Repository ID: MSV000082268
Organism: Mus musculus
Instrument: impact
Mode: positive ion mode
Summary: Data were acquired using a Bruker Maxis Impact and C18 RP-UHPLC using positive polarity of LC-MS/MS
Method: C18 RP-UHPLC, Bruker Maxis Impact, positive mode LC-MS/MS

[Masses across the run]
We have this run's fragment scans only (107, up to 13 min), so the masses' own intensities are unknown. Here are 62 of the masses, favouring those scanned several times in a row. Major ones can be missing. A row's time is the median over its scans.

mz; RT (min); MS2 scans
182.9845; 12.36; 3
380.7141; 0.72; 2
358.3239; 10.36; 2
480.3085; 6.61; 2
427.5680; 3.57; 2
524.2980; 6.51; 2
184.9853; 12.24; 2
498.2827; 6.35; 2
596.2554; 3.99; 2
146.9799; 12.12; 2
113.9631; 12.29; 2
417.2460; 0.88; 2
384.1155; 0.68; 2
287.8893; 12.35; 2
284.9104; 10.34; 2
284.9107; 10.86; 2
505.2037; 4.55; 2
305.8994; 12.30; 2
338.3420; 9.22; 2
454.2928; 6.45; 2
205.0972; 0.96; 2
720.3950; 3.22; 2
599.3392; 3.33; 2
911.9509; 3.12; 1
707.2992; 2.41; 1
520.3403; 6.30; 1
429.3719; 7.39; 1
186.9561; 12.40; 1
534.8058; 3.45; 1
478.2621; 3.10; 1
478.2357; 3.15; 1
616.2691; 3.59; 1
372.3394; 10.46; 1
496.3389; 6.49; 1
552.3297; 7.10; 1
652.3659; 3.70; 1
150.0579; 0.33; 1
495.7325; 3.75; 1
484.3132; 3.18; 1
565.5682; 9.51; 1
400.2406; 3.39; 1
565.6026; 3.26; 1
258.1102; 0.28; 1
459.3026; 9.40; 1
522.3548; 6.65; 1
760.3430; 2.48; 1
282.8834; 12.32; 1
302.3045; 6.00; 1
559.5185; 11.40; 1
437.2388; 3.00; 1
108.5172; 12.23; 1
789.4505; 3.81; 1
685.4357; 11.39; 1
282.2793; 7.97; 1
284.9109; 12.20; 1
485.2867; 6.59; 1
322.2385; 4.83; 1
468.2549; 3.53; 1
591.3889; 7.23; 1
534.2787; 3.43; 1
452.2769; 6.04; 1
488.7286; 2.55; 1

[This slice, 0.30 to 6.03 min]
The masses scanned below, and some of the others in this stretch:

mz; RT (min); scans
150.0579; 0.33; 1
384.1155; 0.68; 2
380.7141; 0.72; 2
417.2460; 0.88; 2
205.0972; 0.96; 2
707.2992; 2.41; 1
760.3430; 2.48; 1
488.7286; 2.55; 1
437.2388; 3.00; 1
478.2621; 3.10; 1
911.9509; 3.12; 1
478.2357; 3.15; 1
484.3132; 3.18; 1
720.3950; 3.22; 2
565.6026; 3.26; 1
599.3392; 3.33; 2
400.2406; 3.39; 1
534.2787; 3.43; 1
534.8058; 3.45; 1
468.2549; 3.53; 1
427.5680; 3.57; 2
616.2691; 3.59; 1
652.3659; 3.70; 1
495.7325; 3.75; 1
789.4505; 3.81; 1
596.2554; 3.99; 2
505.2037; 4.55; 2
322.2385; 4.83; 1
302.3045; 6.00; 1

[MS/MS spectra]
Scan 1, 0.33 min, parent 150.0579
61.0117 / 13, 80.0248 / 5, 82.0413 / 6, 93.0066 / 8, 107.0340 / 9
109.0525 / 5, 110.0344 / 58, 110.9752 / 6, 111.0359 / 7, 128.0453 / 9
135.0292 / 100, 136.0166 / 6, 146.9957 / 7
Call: The ion is C5H12NO2S+. Some main peaks are unassigned, so the spectrum may be mixed.

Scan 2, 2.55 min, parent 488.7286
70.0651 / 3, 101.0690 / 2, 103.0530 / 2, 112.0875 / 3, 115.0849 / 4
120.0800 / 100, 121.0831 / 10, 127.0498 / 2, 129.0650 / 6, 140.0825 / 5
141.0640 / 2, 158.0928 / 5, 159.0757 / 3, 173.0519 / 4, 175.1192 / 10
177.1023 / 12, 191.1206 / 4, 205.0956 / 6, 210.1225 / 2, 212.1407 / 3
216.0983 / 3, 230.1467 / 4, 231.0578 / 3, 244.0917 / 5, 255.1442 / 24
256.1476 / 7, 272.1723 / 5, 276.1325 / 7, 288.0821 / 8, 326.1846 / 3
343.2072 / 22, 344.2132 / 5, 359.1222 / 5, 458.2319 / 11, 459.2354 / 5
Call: By mass alone: 129.0650 C5H9N2O2+, 120.0800 C8H10N+. Often a marker: 120.0800 (phenylalanine immonium); isomers are possible. No confident formula. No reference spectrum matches.

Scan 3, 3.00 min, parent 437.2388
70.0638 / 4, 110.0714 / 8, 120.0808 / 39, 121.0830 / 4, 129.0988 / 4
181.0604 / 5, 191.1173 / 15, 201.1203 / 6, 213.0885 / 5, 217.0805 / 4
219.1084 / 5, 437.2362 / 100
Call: Ion C21H33N4O6+, likely [M+H]+ of C21H32N4O6; structure open. This scan alone may not settle the call.
Assigned peaks: 110.0714: C5H8N3+; 120.0808: C8H10N+; 181.0604: C8H9N2O3+; 191.1173: C11H15N2O+; 213.0885: C12H11N3O+•; 217.0805: C8H13N2O5+; 219.1084: C7H15N4O4+; 437.2362: C21H33N4O6+ (precursor)

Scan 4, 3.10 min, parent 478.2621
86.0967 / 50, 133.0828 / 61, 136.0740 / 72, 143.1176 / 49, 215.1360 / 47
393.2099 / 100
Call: Ion C21H37N5NaO6+, likely [M+Na]+ of C21H37N5O6; structure open. This ion alone may not settle the call.
Assigned peaks: 86.0967: C5H12N+; 136.0740: C6H8N4+•; 143.1176: C7H15N2O+; 215.1360: C8H20N2NaO3+

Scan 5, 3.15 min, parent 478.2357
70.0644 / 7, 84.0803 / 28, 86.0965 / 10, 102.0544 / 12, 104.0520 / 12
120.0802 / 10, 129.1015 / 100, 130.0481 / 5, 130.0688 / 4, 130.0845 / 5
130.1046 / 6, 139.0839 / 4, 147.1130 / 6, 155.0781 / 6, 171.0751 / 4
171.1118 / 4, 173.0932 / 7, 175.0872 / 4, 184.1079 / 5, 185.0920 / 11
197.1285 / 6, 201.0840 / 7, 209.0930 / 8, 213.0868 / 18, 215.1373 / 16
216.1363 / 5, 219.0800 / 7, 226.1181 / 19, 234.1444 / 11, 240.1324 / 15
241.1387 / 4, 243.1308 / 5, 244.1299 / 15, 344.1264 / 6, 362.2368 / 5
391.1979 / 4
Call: By mass alone: 120.0802 C8H10N+, 102.0544 C4H8NO2+, 86.0965 C5H12N+, 84.0803 C5H10N+, 70.0644 C4H8N+. Often a marker: 84.0803 (lysine or pipecolate immonium); isomers are possible. No confident formula. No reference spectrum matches.

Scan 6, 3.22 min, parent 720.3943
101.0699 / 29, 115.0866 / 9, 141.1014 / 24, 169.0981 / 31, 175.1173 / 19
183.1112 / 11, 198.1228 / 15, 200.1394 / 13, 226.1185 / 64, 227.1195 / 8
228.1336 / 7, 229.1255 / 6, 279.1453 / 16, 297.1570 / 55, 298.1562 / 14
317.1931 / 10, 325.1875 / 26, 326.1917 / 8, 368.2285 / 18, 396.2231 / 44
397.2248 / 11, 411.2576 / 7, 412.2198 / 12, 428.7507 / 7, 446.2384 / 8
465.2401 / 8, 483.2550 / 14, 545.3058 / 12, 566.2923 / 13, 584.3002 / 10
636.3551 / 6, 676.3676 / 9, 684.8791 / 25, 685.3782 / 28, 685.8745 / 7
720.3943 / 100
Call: By mass alone: 115.0866 C5H11N2O+, 101.0699 C4H9N2O+. No confident formula. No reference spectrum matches.

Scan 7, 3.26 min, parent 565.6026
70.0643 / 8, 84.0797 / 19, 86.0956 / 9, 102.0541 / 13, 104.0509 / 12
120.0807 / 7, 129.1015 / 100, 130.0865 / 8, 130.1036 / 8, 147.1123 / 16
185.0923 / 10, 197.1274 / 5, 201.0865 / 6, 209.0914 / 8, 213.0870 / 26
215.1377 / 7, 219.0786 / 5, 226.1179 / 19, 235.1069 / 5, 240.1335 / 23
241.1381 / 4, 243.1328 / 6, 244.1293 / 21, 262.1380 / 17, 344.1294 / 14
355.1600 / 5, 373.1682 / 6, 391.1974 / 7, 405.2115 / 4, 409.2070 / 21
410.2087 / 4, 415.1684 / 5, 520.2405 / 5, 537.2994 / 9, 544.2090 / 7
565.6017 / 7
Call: By mass alone: 147.1123 C6H15N2O2+, 120.0807 C8H10N+, 102.0541 C4H8NO2+, 86.0956 C5H12N+, 84.0797 C5H10N+, 70.0643 C4H8N+. Often a marker: 84.0797 (lysine or pipecolate immonium); isomers are possible. No confident formula. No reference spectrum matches.

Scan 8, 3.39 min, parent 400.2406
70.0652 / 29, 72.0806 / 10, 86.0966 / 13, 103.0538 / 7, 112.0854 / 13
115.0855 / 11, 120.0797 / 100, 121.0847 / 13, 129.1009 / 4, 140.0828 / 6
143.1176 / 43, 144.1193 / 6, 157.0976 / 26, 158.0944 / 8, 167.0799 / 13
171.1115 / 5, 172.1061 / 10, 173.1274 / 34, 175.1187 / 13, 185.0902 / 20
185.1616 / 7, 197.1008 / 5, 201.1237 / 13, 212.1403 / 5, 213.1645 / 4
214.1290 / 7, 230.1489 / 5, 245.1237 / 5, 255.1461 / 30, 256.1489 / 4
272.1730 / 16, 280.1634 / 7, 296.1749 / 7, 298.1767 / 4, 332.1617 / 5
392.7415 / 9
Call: By mass alone: 143.1176 C7H15N2O+, 120.0797 C8H10N+, 115.0855 C5H11N2O+, 103.0538 C8H7+, 86.0966 C5H12N+, 72.0806 C4H10N+, 70.0652 C4H8N+. Often a marker: 120.0797 (phenylalanine immonium), 70.0652 (proline immonium); isomers are possible. No confident formula. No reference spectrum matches.

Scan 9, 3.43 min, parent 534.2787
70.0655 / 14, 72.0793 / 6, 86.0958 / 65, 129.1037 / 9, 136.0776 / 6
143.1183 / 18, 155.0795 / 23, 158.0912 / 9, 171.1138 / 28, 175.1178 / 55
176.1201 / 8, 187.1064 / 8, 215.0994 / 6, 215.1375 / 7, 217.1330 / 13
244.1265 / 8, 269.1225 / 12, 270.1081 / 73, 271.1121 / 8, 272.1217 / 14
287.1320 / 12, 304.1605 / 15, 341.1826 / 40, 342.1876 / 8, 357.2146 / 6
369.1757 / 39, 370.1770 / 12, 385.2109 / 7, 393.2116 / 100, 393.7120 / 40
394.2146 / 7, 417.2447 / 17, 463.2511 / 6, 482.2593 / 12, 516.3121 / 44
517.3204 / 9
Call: By mass alone: 158.0912 C6H12N3O2+, 86.0958 C5H12N+, 70.0655 C4H8N+. Often a marker: 86.0958 (leucine or isoleucine immonium); isomers are possible. No confident formula. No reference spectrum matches.

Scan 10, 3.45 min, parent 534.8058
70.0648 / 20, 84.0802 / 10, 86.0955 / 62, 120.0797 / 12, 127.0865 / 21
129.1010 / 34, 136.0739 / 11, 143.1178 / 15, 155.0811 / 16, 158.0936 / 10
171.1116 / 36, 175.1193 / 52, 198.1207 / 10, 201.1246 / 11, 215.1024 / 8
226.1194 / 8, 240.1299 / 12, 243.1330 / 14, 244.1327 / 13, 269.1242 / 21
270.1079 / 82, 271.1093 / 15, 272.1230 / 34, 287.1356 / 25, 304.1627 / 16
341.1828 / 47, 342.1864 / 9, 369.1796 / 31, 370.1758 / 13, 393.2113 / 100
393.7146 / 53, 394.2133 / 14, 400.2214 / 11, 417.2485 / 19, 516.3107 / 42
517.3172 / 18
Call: By mass alone: 155.0811 C7H11N2O2+, 143.1178 C7H15N2O+, 127.0865 C6H11N2O+, 120.0797 C8H10N+, 86.0955 C5H12N+, 84.0802 C5H10N+, 70.0648 C4H8N+. Often a marker: 86.0955 (leucine or isoleucine immonium), 70.0648 (proline immonium); isomers are possible. No confident formula. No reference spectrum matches.

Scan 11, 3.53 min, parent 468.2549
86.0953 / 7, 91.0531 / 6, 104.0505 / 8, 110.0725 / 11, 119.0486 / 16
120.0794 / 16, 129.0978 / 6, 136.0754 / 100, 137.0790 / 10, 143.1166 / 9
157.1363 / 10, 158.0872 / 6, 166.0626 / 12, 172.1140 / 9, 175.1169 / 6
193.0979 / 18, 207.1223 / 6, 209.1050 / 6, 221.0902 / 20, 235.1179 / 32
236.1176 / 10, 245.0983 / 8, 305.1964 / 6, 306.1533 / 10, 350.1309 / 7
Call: By mass alone: 136.0754 C8H10NO+, 91.0531 C7H7+, 86.0953 C5H12N+. Often a marker: 136.0754 (tyrosine immonium); isomers are possible. No confident formula. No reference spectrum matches.

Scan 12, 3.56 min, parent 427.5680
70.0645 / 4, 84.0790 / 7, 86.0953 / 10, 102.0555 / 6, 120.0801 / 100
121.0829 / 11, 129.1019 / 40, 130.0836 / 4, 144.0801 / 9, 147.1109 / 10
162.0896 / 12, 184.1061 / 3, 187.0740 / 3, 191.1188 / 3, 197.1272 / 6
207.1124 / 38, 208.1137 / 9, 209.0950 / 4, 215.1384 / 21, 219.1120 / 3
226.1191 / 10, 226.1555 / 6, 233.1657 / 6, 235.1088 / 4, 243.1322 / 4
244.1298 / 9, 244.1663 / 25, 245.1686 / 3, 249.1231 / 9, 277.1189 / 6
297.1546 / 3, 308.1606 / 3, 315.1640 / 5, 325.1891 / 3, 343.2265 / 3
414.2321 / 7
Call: By mass alone: 144.0801 C10H10N+, 129.1019 C6H13N2O+, 120.0801 C8H10N+, 86.0953 C5H12N+. Often a marker: 120.0801 (phenylalanine immonium); isomers are possible. No confident formula. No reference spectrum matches.

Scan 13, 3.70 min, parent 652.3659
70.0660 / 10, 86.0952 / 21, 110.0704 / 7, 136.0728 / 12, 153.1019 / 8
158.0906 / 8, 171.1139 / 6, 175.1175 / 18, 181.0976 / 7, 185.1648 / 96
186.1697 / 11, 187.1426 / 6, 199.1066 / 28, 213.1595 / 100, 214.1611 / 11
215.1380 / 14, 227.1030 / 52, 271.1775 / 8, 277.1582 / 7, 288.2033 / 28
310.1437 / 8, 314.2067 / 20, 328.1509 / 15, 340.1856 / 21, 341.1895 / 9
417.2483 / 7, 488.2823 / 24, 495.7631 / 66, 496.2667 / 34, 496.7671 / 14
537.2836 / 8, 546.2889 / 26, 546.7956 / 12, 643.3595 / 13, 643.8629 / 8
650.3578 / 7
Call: By mass alone: 153.1019 C8H13N2O+, 110.0704 C5H8N3+. No confident formula. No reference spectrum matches.

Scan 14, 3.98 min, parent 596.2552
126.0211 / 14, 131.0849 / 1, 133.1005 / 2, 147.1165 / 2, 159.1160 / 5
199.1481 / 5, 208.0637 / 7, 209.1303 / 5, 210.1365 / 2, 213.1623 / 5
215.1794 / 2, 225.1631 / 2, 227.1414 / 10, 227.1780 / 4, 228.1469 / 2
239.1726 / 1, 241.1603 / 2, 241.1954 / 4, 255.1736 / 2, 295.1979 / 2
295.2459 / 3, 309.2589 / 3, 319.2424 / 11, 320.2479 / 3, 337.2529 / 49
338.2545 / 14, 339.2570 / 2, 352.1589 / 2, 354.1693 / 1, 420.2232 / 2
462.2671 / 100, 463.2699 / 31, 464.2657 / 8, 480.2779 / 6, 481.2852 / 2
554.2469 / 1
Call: Tentatively 3-Sulfocholyltaurine, CC(CCC(=O)NCCS(=O)(=O)O)C1CCC2C3C(O)CC4CC(OS(=O)(=O)O)CCC4(C)C3CC(O)C12C or a related isomer (C26H45NO10S2, [M+H]+). Likely class: Steroids and steroid derivatives.
Ranked candidates for C26H45NO10S2 [M+H]+: 3-Sulfocholyltaurine, CC(CCC(=O)NCCS(=O)(=O)O)C1CCC2C3C(O)CC4CC(OS(=O)(=O)O)CCC4(C)C3CC(O)C12C, p=0.40; CC(CCC(=O)NCCS(=O)(=O)O)C1CCC2C3C(OS(=O)(=O)O)CC4CC(O)CCC4(C)C3CC(O)C12C, p=0.13; CC(CCC(=O)NCCS(=O)(=O)O)C1CCC2C3C(OS(=O)(=O)O)C(O)C4CC(O)CCC4(C)C3CCC12C, p=0.06; other, p=0.41
Assigned peaks: 126.0211: C2H8NO3S+; 159.1160: C12H15+; 199.1481: C15H19+; 208.0637: C7H14NO4S+; 213.1623: C16H21+; 227.1414: C16H19O+; 337.2529: C21H37OS+; 464.2657: C22H42NO7S+

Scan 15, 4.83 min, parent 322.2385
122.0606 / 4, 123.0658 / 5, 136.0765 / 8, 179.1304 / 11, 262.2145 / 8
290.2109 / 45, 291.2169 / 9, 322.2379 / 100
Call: Tentatively methyl 12-(5-hydroxy-6-methyl-2-pyridinyl)dodecanoate, COC(=O)CCCCCCCCCCCc1ccc(O)c(C)n1 or a related isomer (C19H31NO3, [M+H]+).
Ranked candidates for C19H31NO3 [M+H]+: methyl 12-(5-hydroxy-6-methyl-2-pyridinyl)dodecanoate, COC(=O)CCCCCCCCCCCc1ccc(O)c(C)n1, p=0.27; other, p=0.73
Assigned peaks: 179.1304: C11H17NO+•; 262.2145: C17H28NO+ loss of C2H4O2; 290.2109: C18H28NO2+ loss of CH4O; 322.2379: C19H32NO3+ (precursor)

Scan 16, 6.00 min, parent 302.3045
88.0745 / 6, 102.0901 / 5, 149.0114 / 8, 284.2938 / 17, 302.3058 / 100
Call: Ion C18H40NO2+, likely [M+H]+ of C18H39NO2; structure open.
Ranked candidates for C18H39NO2 [M+H]+: 2,2'-(Tetradecylimino)diethanol, CCCCCCCCCCCCCCN(CCO)CCO, p=0.24; other, p=0.76
Assigned peaks: 88.0745: C4H10NO+; 102.0901: C5H12NO+; 284.2938: C18H38NO+ loss of H2O; 302.3058: C18H40NO2+ (precursor)

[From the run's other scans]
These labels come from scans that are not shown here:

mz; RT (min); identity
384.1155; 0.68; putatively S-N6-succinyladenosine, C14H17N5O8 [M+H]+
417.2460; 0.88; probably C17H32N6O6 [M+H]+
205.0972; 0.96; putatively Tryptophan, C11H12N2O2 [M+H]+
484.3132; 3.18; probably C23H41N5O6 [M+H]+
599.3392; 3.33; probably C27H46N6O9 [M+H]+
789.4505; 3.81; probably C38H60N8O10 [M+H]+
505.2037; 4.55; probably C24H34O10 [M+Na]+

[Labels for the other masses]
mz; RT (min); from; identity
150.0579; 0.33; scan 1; probably C5H12NO2S+ (the spectrum may be mixed)
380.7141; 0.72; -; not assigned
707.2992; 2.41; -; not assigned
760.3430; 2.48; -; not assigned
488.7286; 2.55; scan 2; not assigned
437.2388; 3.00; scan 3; probably C21H32N4O6 [M+H]+
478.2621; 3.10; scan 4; probably C21H37N5O6 [M+Na]+
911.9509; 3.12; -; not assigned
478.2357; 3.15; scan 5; not assigned
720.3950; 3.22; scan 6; not assigned
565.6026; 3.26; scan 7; not assigned
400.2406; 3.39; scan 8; not assigned
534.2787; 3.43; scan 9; not assigned
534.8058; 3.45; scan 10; not assigned
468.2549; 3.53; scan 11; not assigned
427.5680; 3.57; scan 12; not assigned
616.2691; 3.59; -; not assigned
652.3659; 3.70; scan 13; not assigned
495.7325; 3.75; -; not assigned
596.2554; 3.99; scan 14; tentatively 3-Sulfocholyltaurine or an isomer, C26H45NO10S2 [M+H]+
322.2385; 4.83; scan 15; tentatively methyl 12-(5-hydroxy-6-methyl-2-pyridinyl)dodecanoate or an isomer, C19H31NO3 [M+H]+
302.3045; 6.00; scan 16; probably C18H39NO2 [M+H]+